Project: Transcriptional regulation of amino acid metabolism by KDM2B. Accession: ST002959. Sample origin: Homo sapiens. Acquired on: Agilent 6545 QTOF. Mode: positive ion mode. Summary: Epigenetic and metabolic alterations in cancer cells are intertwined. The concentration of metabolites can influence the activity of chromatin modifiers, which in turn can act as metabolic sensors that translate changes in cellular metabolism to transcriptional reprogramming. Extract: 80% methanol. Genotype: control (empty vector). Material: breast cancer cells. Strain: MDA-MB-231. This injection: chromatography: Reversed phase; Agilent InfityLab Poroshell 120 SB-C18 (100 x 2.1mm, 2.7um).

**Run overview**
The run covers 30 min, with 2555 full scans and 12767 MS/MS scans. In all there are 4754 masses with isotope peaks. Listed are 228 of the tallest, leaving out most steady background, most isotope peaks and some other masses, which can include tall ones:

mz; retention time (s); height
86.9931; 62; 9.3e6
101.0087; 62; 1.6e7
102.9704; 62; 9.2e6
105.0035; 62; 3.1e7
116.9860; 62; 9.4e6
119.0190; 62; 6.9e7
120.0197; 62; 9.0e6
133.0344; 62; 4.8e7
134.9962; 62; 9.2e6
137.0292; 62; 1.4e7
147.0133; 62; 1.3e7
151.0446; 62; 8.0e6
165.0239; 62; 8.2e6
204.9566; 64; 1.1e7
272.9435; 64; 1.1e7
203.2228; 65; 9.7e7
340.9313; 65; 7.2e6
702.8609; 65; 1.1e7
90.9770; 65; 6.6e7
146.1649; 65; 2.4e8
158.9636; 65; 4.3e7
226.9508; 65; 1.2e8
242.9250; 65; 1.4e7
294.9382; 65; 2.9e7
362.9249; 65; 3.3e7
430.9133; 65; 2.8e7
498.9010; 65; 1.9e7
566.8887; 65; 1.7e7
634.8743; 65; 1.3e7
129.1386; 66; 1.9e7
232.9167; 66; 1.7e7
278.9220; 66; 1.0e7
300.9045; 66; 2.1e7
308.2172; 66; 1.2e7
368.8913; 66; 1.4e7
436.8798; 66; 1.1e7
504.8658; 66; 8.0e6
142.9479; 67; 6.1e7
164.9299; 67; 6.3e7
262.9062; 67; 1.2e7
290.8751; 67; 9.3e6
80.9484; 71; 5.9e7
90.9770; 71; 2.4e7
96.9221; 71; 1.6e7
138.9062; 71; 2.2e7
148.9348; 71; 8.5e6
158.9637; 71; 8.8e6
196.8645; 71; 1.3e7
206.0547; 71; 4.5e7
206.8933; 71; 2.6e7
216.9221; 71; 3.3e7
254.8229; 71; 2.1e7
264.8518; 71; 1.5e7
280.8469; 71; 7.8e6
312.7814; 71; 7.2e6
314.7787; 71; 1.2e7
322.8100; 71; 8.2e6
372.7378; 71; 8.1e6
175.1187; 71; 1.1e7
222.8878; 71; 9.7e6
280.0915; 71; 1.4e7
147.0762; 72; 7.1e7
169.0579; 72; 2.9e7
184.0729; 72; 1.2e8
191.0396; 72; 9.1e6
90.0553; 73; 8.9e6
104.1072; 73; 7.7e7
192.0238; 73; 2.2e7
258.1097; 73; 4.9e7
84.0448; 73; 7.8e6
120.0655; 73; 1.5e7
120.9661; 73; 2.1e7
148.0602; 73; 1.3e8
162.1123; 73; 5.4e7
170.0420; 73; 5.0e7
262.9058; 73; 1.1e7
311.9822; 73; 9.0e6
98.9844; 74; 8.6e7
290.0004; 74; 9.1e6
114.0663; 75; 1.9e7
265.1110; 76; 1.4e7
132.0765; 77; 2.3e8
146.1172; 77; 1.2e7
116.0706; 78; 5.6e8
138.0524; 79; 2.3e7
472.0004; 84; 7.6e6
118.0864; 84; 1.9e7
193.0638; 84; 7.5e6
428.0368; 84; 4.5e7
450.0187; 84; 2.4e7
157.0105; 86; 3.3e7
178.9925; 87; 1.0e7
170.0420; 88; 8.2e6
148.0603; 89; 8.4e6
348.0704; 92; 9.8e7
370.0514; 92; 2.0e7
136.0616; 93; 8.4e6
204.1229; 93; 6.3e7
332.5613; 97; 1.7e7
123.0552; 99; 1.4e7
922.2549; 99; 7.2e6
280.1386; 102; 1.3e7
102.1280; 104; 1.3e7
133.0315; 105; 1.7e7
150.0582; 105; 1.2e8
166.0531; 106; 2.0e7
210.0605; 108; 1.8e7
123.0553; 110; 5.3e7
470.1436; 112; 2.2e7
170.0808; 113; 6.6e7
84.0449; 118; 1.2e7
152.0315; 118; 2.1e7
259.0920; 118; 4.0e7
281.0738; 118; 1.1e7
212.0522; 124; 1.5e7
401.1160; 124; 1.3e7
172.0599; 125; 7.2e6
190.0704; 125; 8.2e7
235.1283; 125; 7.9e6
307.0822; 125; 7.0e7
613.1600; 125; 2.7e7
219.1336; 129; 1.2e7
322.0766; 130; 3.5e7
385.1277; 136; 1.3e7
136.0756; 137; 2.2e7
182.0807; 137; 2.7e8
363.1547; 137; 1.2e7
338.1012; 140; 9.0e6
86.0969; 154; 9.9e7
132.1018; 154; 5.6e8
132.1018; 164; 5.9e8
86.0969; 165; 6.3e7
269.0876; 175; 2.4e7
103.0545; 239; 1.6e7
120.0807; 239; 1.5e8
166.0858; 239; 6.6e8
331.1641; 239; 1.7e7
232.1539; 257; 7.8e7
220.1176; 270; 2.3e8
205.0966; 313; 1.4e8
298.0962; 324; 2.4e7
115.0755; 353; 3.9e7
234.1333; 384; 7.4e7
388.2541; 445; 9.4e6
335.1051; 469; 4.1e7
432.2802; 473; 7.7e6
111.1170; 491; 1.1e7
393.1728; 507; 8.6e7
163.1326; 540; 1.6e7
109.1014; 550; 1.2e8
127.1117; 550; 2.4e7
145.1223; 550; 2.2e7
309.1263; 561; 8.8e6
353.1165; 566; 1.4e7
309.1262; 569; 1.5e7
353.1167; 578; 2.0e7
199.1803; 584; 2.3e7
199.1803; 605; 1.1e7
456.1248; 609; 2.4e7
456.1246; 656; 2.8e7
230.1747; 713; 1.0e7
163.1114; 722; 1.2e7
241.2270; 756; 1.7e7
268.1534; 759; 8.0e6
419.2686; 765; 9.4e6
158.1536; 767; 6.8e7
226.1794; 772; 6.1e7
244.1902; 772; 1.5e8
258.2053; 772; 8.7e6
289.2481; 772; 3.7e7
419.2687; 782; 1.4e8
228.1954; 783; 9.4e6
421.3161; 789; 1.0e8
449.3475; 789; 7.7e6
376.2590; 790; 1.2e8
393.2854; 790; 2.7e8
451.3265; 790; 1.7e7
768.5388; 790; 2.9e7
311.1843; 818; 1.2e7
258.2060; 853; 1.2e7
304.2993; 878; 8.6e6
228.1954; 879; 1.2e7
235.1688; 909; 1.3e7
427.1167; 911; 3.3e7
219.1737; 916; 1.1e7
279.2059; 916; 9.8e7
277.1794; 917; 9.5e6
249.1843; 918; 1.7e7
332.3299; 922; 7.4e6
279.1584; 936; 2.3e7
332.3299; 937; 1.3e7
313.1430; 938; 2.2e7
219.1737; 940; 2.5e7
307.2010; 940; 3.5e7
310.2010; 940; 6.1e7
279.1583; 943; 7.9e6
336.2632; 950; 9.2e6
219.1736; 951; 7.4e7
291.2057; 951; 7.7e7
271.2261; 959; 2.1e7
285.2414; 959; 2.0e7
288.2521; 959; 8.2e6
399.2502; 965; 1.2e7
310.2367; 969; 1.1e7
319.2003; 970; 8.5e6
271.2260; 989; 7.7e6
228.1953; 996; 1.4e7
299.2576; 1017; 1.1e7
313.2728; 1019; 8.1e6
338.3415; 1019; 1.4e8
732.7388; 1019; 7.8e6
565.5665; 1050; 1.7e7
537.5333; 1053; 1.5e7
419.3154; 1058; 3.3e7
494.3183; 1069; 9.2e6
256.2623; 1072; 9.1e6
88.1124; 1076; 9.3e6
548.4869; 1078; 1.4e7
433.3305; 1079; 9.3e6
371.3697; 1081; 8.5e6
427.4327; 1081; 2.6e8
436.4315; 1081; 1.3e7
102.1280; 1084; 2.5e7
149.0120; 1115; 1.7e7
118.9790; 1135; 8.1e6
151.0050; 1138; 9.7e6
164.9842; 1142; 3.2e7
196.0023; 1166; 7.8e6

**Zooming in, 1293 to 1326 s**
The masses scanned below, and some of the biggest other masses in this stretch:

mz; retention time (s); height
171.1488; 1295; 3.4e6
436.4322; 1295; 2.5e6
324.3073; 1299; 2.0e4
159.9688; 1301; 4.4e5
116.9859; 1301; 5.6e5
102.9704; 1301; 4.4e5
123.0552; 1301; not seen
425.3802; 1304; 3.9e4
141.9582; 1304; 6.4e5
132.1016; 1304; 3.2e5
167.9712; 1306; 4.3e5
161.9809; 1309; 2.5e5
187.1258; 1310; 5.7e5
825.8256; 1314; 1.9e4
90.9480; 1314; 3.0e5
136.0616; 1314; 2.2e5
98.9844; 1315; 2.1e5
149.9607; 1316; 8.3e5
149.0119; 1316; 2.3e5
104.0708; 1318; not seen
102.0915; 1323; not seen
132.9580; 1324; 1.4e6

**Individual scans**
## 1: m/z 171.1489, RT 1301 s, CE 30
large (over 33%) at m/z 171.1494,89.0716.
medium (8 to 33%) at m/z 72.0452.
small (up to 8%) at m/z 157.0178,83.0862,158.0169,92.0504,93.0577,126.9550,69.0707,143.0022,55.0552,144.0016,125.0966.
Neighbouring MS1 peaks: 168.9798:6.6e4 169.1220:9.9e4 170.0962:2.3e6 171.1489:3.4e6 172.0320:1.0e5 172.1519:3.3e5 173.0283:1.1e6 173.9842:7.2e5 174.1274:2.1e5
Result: Tentatively 3-Cyclohexyl-1,1-dimethylurea, CN(C)C(=O)NC1CCCCC1 (C9H18N2O, [M+H]+).
Assigned peaks:
- 72.0452 C3H6NO+ loss of C6H13N
- 83.0862 C6H11+ loss of C3H8N2O
- 89.0716 C3H9N2O+ loss of C6H10
- 92.0504 C6H6N+
- 171.1494 precursor
Chance of each structure for C9H18N2O [M+H]+:
- 3-Cyclohexyl-1,1-dimethylurea, CN(C)C(=O)NC1CCCCC1 64%
- other 36%

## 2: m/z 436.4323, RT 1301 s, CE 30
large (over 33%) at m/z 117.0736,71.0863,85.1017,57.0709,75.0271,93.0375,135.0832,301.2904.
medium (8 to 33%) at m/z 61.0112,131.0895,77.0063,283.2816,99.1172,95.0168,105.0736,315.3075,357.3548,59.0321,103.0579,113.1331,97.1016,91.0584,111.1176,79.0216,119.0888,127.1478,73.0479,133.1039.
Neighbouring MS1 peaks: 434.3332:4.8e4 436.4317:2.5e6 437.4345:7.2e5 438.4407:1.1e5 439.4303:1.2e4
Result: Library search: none. No confident formula. By mass alone: 113.1331 C8H17+, 111.1176 C8H15+, 99.1172 C7H15+, 97.1016 C7H13+, 85.1017 C6H13+, 71.0863 C5H11+.

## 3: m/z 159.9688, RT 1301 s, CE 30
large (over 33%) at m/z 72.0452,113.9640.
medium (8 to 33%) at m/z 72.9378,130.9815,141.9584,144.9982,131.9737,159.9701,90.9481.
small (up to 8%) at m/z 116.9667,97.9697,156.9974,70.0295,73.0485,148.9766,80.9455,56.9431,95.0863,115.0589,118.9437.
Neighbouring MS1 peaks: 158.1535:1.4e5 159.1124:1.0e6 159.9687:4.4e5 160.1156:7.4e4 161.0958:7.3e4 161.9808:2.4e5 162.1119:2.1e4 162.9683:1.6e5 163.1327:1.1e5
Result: Reads as inorganic or metal-containing ion.

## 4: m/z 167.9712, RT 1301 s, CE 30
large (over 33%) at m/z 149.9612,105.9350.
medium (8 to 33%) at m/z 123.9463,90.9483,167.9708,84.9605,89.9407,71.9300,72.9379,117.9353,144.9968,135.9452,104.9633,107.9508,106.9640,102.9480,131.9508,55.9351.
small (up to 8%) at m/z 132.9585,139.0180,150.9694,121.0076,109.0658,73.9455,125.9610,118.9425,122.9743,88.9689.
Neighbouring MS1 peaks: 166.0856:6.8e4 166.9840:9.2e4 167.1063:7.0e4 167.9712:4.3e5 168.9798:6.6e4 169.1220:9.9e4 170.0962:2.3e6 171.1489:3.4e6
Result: Reads as inorganic or metal-containing ion.

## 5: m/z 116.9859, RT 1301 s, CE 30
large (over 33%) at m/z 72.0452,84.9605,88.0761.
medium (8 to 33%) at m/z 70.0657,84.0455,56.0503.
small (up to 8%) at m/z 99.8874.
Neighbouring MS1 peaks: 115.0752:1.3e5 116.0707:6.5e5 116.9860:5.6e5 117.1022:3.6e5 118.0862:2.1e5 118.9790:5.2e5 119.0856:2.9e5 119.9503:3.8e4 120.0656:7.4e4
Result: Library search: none. No confident formula. Neutral losses: CH4O to 84.9605.

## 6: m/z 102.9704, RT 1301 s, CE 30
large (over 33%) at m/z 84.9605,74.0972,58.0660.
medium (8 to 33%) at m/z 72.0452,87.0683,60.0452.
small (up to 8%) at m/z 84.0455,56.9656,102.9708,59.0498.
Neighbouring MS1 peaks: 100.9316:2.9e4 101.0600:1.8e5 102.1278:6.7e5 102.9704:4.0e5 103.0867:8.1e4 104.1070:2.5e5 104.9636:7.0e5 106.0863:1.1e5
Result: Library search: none. No confident formula. Neutral losses: H2O to 84.9605.

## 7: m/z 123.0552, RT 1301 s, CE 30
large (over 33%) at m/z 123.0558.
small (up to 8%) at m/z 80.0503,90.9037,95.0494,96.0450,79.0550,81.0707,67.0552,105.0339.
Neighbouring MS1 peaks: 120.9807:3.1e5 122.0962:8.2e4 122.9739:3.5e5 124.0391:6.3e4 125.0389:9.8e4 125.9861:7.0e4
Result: Tentatively Nicotinamide, NC(=O)c1cccnc1 (C6H6N2O, [M+H]+).

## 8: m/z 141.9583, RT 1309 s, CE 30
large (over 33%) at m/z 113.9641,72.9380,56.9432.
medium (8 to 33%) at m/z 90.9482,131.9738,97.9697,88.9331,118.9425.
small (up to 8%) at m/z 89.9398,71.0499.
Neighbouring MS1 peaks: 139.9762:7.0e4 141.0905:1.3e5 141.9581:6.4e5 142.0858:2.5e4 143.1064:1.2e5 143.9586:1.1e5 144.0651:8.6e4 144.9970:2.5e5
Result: Reads as inorganic or metal-containing ion.

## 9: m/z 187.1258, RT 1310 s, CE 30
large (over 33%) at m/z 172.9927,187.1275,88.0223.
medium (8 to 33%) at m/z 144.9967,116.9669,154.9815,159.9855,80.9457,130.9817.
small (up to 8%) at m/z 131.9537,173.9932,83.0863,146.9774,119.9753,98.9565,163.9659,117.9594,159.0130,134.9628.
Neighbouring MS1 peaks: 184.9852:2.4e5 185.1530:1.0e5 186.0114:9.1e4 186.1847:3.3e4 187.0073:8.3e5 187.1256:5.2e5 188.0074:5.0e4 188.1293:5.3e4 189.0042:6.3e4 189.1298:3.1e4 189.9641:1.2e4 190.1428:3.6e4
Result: Likely formula C9H18N2S ([M+H]+, ion C9H19N2S+). Some main peaks are unassigned, so the spectrum may be mixed. The spectrum may be mixed.

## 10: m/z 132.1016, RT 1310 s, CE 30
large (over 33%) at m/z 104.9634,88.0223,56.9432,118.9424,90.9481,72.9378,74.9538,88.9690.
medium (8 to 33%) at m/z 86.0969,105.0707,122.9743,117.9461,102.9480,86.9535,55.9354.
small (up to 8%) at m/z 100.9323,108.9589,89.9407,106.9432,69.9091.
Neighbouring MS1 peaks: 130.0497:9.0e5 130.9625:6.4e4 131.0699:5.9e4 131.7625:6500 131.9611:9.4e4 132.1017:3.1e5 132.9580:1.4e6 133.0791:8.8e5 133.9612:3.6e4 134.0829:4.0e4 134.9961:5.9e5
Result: Ion formula C6H14NO2+; adduct and structure open. Some main peaks are unassigned, so the spectrum may be mixed.

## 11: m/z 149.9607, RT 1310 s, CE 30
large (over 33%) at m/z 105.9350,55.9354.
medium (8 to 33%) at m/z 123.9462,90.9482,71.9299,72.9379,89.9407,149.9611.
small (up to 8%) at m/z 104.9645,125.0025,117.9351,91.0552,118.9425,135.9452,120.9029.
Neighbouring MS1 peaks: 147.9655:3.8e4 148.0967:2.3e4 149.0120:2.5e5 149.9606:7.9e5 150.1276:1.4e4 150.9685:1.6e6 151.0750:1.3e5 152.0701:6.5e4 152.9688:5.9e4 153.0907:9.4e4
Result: Reads as inorganic or metal-containing ion.

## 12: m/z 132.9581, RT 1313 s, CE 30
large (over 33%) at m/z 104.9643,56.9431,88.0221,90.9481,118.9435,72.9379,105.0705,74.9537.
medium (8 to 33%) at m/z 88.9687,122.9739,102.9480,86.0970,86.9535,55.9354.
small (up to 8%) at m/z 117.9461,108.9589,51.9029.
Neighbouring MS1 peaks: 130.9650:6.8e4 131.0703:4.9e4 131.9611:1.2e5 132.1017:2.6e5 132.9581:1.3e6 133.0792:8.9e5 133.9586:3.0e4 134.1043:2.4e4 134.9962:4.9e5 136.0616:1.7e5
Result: Reads as inorganic or metal-containing ion.

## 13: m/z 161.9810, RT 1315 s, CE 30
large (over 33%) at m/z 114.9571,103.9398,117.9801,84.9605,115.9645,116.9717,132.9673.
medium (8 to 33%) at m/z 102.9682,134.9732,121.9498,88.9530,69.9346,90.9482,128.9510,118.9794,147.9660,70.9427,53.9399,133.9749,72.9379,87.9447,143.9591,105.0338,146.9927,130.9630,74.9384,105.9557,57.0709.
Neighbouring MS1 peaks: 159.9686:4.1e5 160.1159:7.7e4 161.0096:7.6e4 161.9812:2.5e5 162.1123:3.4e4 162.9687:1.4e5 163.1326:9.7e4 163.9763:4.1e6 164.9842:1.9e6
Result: Reads as inorganic or metal-containing ion.

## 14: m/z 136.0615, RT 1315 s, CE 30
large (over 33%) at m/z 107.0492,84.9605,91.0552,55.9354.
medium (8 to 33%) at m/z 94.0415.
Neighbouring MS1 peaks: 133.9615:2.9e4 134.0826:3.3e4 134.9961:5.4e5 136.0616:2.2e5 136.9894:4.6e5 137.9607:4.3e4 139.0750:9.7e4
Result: Best ion formula, uncertain: C5H6N5+. May be an in-source fragment.

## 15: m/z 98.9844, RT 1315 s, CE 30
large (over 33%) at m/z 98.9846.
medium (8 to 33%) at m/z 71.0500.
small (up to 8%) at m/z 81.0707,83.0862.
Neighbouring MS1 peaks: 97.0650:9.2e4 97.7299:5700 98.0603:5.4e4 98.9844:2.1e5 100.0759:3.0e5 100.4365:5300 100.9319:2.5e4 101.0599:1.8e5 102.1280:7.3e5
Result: Best ion formula, uncertain: C2H4KO2+. May be an in-source fragment.

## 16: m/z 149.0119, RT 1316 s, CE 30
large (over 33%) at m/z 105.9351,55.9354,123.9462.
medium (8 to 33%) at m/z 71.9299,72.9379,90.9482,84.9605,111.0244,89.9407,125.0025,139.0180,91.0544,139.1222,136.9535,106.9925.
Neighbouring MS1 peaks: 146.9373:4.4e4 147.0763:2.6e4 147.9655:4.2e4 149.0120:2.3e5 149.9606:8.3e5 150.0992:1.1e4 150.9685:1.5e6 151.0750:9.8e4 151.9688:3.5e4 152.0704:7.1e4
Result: Reads as inorganic or metal-containing ion.

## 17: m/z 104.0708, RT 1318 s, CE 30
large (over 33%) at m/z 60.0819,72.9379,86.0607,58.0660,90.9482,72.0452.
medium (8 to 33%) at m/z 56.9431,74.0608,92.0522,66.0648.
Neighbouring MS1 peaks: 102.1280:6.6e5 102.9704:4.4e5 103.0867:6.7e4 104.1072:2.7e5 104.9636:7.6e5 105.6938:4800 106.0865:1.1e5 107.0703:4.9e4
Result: Likely formula C4H9NO2 ([M+H]+, ion C4H10NO2+).
Assigned peaks:
- 58.0660 C3H8N+ loss of CH2O2
- 60.0819 C3H10N+ loss of CO2
- 72.0452 C3H6NO+ loss of CH4O
- 74.0608 C3H8NO+ loss of CH2O
- 86.0607 C4H8NO+ loss of H2O

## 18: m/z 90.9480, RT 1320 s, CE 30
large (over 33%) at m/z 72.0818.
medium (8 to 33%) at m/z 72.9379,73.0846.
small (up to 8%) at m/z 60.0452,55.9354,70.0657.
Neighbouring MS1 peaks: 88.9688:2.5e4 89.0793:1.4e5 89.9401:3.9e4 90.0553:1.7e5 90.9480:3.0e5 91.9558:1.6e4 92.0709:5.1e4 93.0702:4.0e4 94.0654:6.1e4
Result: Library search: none. No confident formula. Neutral losses: H2O to 72.9379.

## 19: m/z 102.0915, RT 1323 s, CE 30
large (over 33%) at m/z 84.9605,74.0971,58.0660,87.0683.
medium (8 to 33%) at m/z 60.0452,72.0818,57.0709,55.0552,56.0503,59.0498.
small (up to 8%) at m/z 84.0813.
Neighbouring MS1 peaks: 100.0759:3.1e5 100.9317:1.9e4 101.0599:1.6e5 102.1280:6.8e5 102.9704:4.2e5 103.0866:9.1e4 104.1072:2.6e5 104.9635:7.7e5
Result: Best ion formula, uncertain: C5H12NO+.
Assigned peaks:
- 55.0552 C4H7+ loss of CH5NO
- 56.0503 C3H6N+ loss of C2H6O
- 57.0709 C4H9+ loss of CH3NO
- 58.0660 C3H8N+ loss of C2H4O
- 59.0498 C3H7O+ loss of C2H5N
- 60.0452 C2H6NO+ loss of C3H6
- 72.0818 C4H10N+ loss of CH2O
- 74.0971 C4H12N+ loss of CO
- 84.0813 C5H10N+ loss of H2O

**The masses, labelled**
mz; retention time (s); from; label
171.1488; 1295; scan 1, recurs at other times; tentatively 3-Cyclohexyl-1,1-dimethylurea, C9H18N2O [M+H]+ (perhaps background, or a peak's tail)
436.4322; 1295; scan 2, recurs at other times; unknown (perhaps background, or a peak's tail)
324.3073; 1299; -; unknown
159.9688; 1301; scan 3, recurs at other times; probably an inorganic or metal-containing ion (perhaps background, or a peak's tail)
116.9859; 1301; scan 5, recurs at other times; unknown (perhaps background, or a peak's tail)
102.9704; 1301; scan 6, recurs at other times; unknown (perhaps background, or a peak's tail)
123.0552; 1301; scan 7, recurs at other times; tentatively Nicotinamide, C6H6N2O [M+H]+ (not in the survey scan, so doubtful) (perhaps background, or a peak's tail)
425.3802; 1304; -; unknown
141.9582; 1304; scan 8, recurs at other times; probably an inorganic or metal-containing ion (perhaps background, or a peak's tail)
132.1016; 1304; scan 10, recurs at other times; probably C6H14NO2+ (the spectrum may be mixed) (perhaps background, or a peak's tail)
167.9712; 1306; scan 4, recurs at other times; probably an inorganic or metal-containing ion (perhaps background, or a peak's tail)
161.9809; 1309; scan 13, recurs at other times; probably an inorganic or metal-containing ion (perhaps background, or a peak's tail)
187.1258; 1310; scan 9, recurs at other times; probably C9H18N2S [M+H]+ (the spectrum may be mixed) (perhaps background, or a peak's tail)
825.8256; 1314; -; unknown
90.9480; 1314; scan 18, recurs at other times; unknown (perhaps background, or a peak's tail)
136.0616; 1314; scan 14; tentatively C5H6N5+
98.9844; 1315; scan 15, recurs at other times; tentatively C2H4KO2+ (perhaps background, or a peak's tail)
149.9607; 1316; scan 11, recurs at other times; probably an inorganic or metal-containing ion (perhaps background, or a peak's tail)
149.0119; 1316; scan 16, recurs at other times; probably an inorganic or metal-containing ion (perhaps background, or a peak's tail)
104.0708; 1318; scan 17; probably C4H9NO2 [M+H]+ (not in the survey scan, so doubtful)
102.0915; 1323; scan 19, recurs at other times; tentatively C5H12NO+ (not in the survey scan, so doubtful) (perhaps background, or a peak's tail)
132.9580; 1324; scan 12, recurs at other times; probably an inorganic or metal-containing ion (perhaps background, or a peak's tail)